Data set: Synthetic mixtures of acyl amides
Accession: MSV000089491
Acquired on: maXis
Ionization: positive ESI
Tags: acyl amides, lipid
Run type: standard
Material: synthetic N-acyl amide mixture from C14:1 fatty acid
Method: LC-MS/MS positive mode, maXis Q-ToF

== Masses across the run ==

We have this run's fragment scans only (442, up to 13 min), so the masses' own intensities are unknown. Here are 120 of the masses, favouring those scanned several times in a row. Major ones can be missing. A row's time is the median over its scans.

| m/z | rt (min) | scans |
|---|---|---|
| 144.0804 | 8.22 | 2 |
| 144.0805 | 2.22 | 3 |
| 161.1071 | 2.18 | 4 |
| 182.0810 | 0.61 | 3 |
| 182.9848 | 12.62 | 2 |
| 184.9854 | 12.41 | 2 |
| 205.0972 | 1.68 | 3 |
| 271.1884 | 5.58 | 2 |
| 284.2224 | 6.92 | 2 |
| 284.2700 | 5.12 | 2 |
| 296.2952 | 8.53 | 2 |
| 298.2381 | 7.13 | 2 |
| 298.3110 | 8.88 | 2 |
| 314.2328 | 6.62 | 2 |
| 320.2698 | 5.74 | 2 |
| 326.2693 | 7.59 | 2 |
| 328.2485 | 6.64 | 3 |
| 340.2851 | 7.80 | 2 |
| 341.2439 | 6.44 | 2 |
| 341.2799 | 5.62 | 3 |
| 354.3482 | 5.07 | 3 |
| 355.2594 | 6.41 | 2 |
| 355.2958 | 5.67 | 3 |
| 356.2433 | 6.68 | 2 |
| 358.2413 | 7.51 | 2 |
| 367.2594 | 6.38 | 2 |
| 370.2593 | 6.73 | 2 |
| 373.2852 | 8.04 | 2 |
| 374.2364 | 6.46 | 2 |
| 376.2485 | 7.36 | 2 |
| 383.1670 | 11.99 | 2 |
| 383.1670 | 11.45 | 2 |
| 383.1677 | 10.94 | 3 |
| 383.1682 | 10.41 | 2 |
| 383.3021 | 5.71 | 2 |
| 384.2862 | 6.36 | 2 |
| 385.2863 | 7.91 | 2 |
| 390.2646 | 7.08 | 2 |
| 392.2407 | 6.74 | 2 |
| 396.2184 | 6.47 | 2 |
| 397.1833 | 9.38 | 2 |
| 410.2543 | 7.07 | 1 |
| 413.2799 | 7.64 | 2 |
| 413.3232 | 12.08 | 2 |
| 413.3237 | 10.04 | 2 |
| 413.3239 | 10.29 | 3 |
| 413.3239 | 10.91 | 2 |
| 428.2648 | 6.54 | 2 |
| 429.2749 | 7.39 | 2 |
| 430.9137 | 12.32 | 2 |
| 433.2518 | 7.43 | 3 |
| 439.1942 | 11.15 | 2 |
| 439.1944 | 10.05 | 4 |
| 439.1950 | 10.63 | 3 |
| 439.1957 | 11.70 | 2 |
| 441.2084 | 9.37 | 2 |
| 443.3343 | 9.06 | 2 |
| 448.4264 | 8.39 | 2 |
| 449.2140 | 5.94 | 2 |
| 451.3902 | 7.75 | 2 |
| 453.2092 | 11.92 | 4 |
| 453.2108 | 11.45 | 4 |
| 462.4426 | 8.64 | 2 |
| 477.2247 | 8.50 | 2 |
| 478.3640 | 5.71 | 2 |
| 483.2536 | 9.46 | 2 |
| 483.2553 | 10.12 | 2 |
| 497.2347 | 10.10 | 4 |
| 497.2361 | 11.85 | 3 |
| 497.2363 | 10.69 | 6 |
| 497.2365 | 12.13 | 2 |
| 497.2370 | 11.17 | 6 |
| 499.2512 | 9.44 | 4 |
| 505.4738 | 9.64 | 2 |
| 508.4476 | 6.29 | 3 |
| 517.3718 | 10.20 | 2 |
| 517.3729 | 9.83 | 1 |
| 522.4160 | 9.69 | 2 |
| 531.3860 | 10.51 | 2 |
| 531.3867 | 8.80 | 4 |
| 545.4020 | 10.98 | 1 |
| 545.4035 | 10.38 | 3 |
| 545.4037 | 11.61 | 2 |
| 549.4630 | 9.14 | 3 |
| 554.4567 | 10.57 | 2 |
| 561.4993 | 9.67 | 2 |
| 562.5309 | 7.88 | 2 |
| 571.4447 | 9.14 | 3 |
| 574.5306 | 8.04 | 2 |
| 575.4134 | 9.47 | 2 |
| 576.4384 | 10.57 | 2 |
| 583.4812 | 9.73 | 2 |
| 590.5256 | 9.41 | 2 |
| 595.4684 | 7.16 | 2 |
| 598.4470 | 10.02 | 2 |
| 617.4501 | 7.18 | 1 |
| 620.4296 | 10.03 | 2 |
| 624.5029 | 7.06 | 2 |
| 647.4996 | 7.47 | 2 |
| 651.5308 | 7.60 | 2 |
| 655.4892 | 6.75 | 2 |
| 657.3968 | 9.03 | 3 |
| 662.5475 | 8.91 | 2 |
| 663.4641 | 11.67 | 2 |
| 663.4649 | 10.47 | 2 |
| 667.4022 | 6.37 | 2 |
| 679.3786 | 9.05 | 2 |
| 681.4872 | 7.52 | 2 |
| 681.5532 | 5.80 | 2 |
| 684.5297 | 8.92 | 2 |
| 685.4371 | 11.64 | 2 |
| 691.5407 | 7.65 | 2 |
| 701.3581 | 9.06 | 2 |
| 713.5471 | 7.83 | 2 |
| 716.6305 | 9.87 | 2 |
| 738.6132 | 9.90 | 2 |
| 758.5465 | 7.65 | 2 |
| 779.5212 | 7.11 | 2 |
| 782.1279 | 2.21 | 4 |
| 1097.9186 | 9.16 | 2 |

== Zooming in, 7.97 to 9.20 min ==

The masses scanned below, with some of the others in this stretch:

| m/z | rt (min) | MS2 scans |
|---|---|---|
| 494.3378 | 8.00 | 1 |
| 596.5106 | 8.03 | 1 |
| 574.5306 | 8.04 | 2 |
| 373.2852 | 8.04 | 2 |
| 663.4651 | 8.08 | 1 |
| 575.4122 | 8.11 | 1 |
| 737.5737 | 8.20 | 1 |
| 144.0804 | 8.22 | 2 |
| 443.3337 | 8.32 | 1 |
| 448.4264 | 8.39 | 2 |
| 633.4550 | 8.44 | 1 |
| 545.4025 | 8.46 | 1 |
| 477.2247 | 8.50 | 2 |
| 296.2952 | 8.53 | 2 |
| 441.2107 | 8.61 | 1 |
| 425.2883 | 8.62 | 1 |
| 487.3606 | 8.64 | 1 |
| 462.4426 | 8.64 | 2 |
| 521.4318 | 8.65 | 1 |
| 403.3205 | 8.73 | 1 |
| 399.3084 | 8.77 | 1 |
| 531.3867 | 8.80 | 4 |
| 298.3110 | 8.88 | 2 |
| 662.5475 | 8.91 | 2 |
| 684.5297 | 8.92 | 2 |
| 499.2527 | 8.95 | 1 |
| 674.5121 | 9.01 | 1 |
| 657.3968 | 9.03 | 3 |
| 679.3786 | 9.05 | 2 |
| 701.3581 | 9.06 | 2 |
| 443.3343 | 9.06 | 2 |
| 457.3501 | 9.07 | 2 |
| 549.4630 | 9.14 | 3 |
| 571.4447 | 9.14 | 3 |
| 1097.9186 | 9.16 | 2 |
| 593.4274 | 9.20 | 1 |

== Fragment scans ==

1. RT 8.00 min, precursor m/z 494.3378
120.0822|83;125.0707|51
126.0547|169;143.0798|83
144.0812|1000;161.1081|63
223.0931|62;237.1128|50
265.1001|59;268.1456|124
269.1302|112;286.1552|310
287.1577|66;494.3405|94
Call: By mass alone: 126.0547 C6H8NO2+, 125.0707 C6H9N2O+. Formula: undetermined. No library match.

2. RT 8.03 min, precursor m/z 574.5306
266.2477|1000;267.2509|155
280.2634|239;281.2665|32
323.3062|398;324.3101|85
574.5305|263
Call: Candidate ion formulas, none certain: C36H68N3O2+ 0.44. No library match.

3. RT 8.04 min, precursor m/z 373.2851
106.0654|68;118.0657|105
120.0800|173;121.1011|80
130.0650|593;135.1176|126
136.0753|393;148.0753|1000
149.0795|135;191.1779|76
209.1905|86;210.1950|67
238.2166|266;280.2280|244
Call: C23H37N2O2+; most likely C23H36N2O2 as [M+H]+. No structure assigned. Likely class: Indoles and derivatives. A better scan would help confirm this.
Peaks: 106.0654 C7H8N+ | 118.0657 C8H8N+ | 120.0800 C8H10N+ | 121.1011 C9H13+ | 130.0650 C9H8N+ | 136.0753 C8H10NO+ | 148.0753 C9H10NO+ | 238.2166 C15H28NO+
Structure candidates for C23H36N2O2 [M+H]+, most likely first: 16% N-[2-(5-hydroxy-1H-indol-3-yl)ethyl]tridecanamide, CCCCCCCCCCCCC(=O)NCCc1c[nH]c2ccc(O)cc12 (in silico) | 84% something else

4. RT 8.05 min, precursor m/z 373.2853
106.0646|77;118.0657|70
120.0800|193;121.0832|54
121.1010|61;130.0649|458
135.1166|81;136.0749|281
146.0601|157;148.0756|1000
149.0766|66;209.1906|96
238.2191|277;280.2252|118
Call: C23H37N2O2+; most likely C23H36N2O2 as [M+H]+. No structure assigned. A better scan would help confirm this.
Peaks: 106.0646 C7H8N+ | 118.0657 C8H8N+ | 120.0800 C8H10N+ | 121.1010 C9H13+ | 130.0649 C9H8N+ | 135.1166 C10H15+ | 136.0749 C8H10NO+ | 146.0601 C9H8NO+ | 148.0756 C9H10NO+ | 280.2252 C17H30NO2+ (C6H7N lost)
Structure candidates for C23H36N2O2 [M+H]+, most likely first: 14% N-[2-(5-hydroxy-1H-indol-3-yl)ethyl]tridecanamide, CCCCCCCCCCCCC(=O)NCCc1c[nH]c2ccc(O)cc12 (in silico) | 86% something else

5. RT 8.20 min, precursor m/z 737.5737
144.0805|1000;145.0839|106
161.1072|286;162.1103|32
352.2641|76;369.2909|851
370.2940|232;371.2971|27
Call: The ion at 369.2909 would be the monomer if this is a proton-bound dimer. By mass alone: 161.1072 C10H13N2+, 144.0805 C10H10N+. Formula: undetermined. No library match.

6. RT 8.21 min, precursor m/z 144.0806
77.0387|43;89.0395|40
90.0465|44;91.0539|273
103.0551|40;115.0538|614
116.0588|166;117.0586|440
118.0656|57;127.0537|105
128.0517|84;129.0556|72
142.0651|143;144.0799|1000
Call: Composition C10H10N+; not identified further.
Peaks: 77.0387 C6H5+ (C4H5N lost) | 91.0539 C7H7+ (C3H3N lost) | 115.0538 C9H7+ (CH3N lost) | 118.0656 C8H8N+ (C2H2 lost) | 127.0537 C10H7+ (NH3 lost) | 144.0799 C10H10N+ precursor

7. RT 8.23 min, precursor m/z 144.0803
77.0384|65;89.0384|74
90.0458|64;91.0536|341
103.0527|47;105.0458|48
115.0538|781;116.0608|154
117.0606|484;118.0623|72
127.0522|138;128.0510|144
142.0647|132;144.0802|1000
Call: Composition C10H10N+; not identified further.
Peaks: 77.0384 C6H5+ (C4H5N lost) | 89.0384 C7H5+ (C3H5N lost) | 91.0536 C7H7+ (C3H3N lost) | 115.0538 C9H7+ (CH3N lost) | 116.0608 C9H8+• | 144.0802 C10H10N+ precursor

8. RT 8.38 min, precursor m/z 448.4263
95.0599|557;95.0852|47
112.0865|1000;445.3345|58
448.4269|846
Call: Tentatively histamine-C23:0, CCCCCCCCCCCCCCCCCCCCCCC(=O)NCCc1ncc[nH]1 or a related isomer (C28H53N3O, [M+H]+). Likely class: Fatty Acyls.
Peaks: 95.0599 C5H7N2+ | 95.0852 C7H11+ | 112.0865 C5H10N3+ | 448.4269 C28H54N3O+ precursor
Structure candidates for C28H53N3O [M+H]+, most likely first: 28% histamine-C23:0, CCCCCCCCCCCCCCCCCCCCCCC(=O)NCCc1ncc[nH]1 | 6% N-[2-(1H-imidazol-5-yl)ethyl]tricosanamide, CCCCCCCCCCCCCCCCCCCCCCC(=O)NCCc1cnc[nH]1 (in silico) | 66% something else

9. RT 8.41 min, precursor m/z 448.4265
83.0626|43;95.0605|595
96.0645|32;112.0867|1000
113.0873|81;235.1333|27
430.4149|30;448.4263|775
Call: C28H54N3O+; most likely C28H53N3O as [M+H]+. No structure assigned.
Peaks: 95.0605 C5H7N2+ | 112.0867 C5H10N3+ | 448.4263 C28H54N3O+ precursor
Structure candidates for C28H53N3O [M+H]+, most likely first: 10% histamine-C23:0, CCCCCCCCCCCCCCCCCCCCCCC(=O)NCCc1ncc[nH]1 | 90% something else

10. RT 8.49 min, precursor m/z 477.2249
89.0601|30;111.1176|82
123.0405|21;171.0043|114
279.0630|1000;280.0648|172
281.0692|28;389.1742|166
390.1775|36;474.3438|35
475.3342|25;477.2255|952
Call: Tentatively CC(C)C(=O)OCC(C)(C)C(OC(=O)c1ccccc1C(=O)OCc1ccccc1)C(C)C or a related isomer (C27H34O6, [M+Na]+).
Peaks: 389.1742 C25H25O4+ | 477.2255 C27H34NaO6+ precursor

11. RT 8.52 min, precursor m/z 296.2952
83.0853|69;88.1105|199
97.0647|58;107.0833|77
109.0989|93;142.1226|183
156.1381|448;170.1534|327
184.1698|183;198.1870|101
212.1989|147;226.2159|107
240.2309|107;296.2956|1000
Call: Tentatively amylamine-C14:1, CCCCC=CCCCCCCCC(=O)NCCCCC or a related isomer (C19H37NO, [M+H]+).
Peaks: 83.0853 C6H11+ | 97.0647 C6H9O+ | 142.1226 C8H16NO+ | 156.1381 C9H18NO+ | 170.1534 C10H20NO+ | 184.1698 C11H22NO+ | 226.2159 C14H28NO+ (C5H10 lost) | 240.2309 C15H30NO+ (C4H8 lost) | 296.2956 C19H38NO+ precursor

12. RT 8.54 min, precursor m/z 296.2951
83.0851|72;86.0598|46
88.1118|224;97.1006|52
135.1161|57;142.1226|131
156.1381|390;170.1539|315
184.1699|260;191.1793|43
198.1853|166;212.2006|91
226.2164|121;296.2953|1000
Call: C19H37NO, seen as [M+H]+: *NCCCCC with * = one 14:1 acyl chain. The chain is known only by its carbons and double bonds.
Peaks: 83.0851 C6H11+ | 86.0598 C4H8NO+ | 88.1118 C5H14N+ | 97.1006 C7H13+ | 135.1161 C10H15+ | 142.1226 C8H16NO+ | 156.1381 C9H18NO+ | 170.1539 C10H20NO+ | 184.1699 C11H22NO+ | 198.1853 C12H24NO+ (C7H14 lost) | 212.2006 C13H26NO+ (C6H12 lost) | 226.2164 C14H28NO+ (C5H10 lost) | 296.2953 C19H38NO+ precursor

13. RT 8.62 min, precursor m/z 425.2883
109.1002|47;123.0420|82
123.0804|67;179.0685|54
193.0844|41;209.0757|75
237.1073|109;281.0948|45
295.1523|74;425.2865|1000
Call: Composition C22H42NaO6+; not identified further. A better scan would help confirm this.

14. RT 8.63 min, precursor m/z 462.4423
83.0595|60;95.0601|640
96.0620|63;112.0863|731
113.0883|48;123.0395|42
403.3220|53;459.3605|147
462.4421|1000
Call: C29H56N3O+; most likely C29H55N3O as [M+H]+. No structure assigned. Likely class: Fatty Acyls.
Peaks: 83.0595 C4H7N2+ | 95.0601 C5H7N2+ | 112.0863 C5H10N3+ | 462.4421 C29H56N3O+ precursor
Structure candidates for C29H55N3O [M+H]+, most likely first: 17% histamine-C24:0, CCCCCCCCCCCCCCCCCCCCCCCC(=O)NCCc1ncc[nH]1 | 83% something else

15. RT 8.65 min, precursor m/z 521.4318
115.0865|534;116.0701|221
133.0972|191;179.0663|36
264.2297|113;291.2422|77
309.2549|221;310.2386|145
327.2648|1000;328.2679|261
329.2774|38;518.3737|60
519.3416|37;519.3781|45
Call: By mass alone: 133.0972 C5H13N2O2+, 116.0701 C5H10NO2+, 115.0865 C5H11N2O+. Candidate ion formulas, none certain: C31H57N2O4+ 0.49. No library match.

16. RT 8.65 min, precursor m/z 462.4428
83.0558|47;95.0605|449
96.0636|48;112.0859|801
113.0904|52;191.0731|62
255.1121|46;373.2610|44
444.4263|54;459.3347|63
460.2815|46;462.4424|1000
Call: C29H56N3O+; most likely C29H55N3O as [M+H]+. No structure assigned. Likely class: Fatty Acyls.
Peaks: 95.0605 C5H7N2+ | 112.0859 C5H10N3+ | 462.4424 C29H56N3O+ precursor
Structure candidates for C29H55N3O [M+H]+, most likely first: 17% histamine-C24:0, CCCCCCCCCCCCCCCCCCCCCCCC(=O)NCCc1ncc[nH]1 | 83% something else

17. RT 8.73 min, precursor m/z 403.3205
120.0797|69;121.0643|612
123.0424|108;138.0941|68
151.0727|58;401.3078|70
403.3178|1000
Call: By mass alone: 121.0643 C8H9O+, 120.0797 C8H10N+. Candidate ion formulas, none certain: C26H43O3+ 0.14. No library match.

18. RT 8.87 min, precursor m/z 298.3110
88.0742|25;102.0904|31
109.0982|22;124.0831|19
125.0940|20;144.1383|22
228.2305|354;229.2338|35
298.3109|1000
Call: C19H40NO+; most likely C19H39NO as [M+H]+. No structure assigned.
Peaks: 102.0904 C5H12NO+ | 144.1383 C8H18NO+ | 228.2305 C14H30NO+ (C5H10 lost) | 298.3109 C19H40NO+ precursor
Structure candidates for C19H39NO [M+H]+, most likely first: 18% amylamine-C14:0, CCCCCCCCCCCCCC(=O)NCCCCC | 10% CCCCCCCCCCCCCC(=O)NCC(C)CC (in silico) | 4% 3-methylbutan-1-amine tetradecanoyl chloride, CCCCCCCCCCCCCC(=O)NCCC(C)C | 68% something else

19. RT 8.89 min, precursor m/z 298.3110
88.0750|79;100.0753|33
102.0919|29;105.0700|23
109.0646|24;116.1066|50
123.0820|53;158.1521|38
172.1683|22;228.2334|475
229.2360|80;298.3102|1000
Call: Best ion formula, uncertain: C19H40NO+. May be an in-source fragment.

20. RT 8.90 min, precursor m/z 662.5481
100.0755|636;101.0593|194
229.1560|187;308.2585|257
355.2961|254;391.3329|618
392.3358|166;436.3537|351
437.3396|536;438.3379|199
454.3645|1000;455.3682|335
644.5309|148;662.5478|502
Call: By mass alone: 101.0593 C5H9O2+, 100.0755 C5H10NO+. Formula: undetermined. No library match.

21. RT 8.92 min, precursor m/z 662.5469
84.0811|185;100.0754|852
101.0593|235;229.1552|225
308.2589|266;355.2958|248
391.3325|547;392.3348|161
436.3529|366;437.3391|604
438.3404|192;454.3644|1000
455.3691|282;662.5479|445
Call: By mass alone: 101.0593 C5H9O2+, 100.0754 C5H10NO+, 84.0811 C5H10N+. Candidate ion formulas, none certain: C39H72N3O5+ 0.09. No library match.

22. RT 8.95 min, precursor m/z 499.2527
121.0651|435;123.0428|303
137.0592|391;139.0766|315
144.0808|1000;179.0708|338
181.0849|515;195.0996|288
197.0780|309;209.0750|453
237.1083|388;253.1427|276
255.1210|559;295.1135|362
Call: By mass alone: 144.0808 C10H10N+, 121.0651 C8H9O+. Formula: undetermined. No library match.

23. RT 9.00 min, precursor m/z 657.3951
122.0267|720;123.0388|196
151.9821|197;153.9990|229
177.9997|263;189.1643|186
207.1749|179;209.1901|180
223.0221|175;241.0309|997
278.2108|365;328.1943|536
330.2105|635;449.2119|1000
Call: Formula: undetermined. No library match.

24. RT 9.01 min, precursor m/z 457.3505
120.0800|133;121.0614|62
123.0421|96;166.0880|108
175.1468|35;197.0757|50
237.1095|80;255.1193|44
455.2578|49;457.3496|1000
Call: Best ion formula, uncertain: C29H46NO3+. What was isolated is the M+1 isotope of that ion.

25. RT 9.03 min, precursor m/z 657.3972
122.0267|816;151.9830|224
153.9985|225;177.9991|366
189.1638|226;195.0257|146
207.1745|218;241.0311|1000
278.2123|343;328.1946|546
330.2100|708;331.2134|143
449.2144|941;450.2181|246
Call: Formula: undetermined. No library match.

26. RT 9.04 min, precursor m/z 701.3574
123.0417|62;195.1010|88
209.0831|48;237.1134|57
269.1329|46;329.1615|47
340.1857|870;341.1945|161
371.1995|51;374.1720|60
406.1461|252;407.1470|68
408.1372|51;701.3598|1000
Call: Formula: undetermined. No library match.

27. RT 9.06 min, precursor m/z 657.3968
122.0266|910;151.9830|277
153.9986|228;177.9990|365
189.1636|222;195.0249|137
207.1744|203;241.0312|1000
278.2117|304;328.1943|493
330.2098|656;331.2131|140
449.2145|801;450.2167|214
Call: Formula: undetermined. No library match.

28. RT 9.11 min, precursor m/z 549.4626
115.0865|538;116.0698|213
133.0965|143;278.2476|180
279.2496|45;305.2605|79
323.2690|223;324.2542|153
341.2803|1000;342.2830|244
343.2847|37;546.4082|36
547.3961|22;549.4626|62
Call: Composition C33H61N2O4+; not identified further.
Peaks: 115.0865 C5H11N2O+ | 116.0698 C5H10NO2+ | 133.0965 C5H13N2O2+ | 278.2476 C18H32NO+ | 323.2690 C19H35N2O2+ | 341.2803 C19H37N2O3+ | 549.4626 C33H61N2O4+ precursor

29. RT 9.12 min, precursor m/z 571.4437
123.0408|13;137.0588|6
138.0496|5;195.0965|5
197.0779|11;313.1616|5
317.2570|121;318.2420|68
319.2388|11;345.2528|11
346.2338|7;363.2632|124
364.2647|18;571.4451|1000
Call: C33H60N2NaO4+; most likely C33H60N2O4 as [M+Na]+. No structure assigned. Another ion of the same compound would help confirm this.
Peaks: 137.0588 C8H9O2+ | 197.0779 C8H14NaO4+ | 317.2570 C20H33N2O+ | 318.2420 C20H32NO2+ | 345.2528 C21H33N2O2+ | 346.2338 C19H33NNaO3+ | 363.2632 C21H35N2O3+ | 571.4451 C33H60N2NaO4+ precursor

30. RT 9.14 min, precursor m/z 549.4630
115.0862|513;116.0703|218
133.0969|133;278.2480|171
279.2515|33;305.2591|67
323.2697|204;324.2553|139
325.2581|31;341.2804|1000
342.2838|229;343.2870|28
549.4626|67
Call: Elutes with scan 29, and together they fit one molecule, C33H60N2O4, as [M+Na]+ there and [M+H]+ here. So this ion is probably C33H61N2O4+.
Peaks: 115.0862 C5H11N2O+ | 116.0703 C5H10NO2+ | 133.0969 C5H13N2O2+ | 278.2480 C18H32NO+ | 305.2591 C19H33N2O+ | 323.2697 C19H35N2O2+ | 341.2804 C19H37N2O3+ | 549.4626 C33H61N2O4+ precursor

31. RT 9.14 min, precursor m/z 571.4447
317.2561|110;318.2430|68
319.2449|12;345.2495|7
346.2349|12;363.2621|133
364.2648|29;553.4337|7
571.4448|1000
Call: C33H60N2NaO4+; most likely C33H60N2O4 as [M+Na]+. No structure assigned. Another ion of the same compound would help confirm this.
Peaks: 317.2561 C18H34N2NaO+ | 318.2430 C20H32NO2+ | 345.2495 C19H34N2NaO2+ | 346.2349 C19H33NNaO3+ | 553.4337 C33H58N2NaO3+ (H2O lost) | 571.4448 C33H60N2NaO4+ precursor

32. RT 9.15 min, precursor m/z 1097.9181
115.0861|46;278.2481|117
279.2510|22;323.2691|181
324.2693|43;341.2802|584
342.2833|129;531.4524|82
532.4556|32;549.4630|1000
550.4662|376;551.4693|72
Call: Comes out with scan 29, and the two masses fit one molecule, C33H60N2O4, as [M+Na]+ there and [2M+H]+ here. So this ion is probably C66H121N4O8+.

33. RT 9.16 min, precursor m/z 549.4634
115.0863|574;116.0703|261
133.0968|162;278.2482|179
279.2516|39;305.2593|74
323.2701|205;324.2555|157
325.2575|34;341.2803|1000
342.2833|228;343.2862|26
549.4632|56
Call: Appears at about the same time as scan 29, and together they fit one molecule, C33H60N2O4, as [M+Na]+ there and [M+H]+ here. That would make the ion C33H61N2O4+.
Peaks: 115.0863 C5H11N2O+ | 116.0703 C5H10NO2+ | 133.0968 C5H13N2O2+ | 278.2482 C18H32NO+ | 305.2593 C19H33N2O+ | 341.2803 C19H37N2O3+ | 549.4632 C33H61N2O4+ precursor

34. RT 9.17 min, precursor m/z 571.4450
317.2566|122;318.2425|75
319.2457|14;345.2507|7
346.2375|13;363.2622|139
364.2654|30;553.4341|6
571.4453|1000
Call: C33H60N2NaO4+; most likely C33H60N2O4 as [M+Na]+. No structure assigned. Likely class: Carboxylic acids and derivatives. Another ion of the same compound would help confirm this.
Peaks: 318.2425 C20H32NO2+ | 345.2507 C19H34N2NaO2+ | 346.2375 C21H32NO3+ | 553.4341 C33H58N2NaO3+ (H2O lost) | 571.4453 C33H60N2NaO4+ precursor

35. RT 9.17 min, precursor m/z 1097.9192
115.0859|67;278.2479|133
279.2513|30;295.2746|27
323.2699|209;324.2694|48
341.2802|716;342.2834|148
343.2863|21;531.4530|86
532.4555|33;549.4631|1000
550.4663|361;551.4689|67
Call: Elutes with scan 29, and together they fit one molecule, C33H60N2O4, as [M+Na]+ there and [2M+H]+ here. So this ion is probably C66H121N4O8+.

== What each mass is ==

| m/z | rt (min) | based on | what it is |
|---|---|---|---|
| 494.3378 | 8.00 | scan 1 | unknown |
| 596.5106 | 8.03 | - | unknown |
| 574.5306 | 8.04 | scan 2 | unknown |
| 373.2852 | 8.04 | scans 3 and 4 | probably C23H36N2O2 [M+H]+ |
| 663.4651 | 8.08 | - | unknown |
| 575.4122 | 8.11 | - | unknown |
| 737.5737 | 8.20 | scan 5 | unknown |
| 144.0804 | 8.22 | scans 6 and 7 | C10H10N+ |
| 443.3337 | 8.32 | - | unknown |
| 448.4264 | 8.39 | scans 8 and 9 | tentatively histamine-C23:0 or an isomer, C28H53N3O [M+H]+ |
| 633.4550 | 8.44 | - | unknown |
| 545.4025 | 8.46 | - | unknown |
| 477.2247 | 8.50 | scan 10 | tentatively CC(C)C(=O)OCC(C)(C)C(OC(=O)c1ccccc1C(=O)OCc1ccccc1)C(C)C or an isomer, C27H34O6 [M+Na]+, usually a lab contaminant |
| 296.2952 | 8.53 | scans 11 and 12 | tentatively amylamine-C14:1 or an isomer, C19H37NO [M+H]+ |
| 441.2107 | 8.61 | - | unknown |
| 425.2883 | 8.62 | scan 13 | probably C22H42NaO6+ |
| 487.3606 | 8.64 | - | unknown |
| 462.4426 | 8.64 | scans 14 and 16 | probably C29H55N3O [M+H]+ |
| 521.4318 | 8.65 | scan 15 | unknown |
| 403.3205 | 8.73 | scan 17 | unknown |
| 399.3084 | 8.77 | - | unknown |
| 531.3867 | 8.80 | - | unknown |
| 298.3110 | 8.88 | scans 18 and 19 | probably C19H39NO [M+H]+ |
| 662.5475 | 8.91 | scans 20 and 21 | unknown |
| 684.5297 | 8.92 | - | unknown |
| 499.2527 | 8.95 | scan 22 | unknown |
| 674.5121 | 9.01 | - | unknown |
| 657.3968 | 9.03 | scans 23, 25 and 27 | unknown |
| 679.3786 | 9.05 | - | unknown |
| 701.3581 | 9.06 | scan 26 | unknown |
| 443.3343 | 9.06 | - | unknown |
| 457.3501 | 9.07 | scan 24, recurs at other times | perhaps an isotope peak of C29H46NO3+ (perhaps background, or a peak's tail) |
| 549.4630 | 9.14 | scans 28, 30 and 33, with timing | probably [M+H]+ of the molecule that gives 571.4447 (C33H60N2O4) |
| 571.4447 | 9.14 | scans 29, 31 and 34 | probably C33H60N2O4 [M+Na]+ |
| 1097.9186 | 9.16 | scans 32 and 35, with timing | probably [2M+H]+ of the molecule that gives 571.4447 (C33H60N2O4) |
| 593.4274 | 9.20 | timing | probably [M+2Na-H]+ of the molecule that gives 571.4447 (C33H60N2O4) |

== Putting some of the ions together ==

- At 9.14 min, 4 masses probably come from one molecule, C33H60N2O4: 571.4447 [M+Na]+, 549.4630 [M+H]+, 593.4274 [M+2Na-H]+ and 1097.9186 [2M+H]+.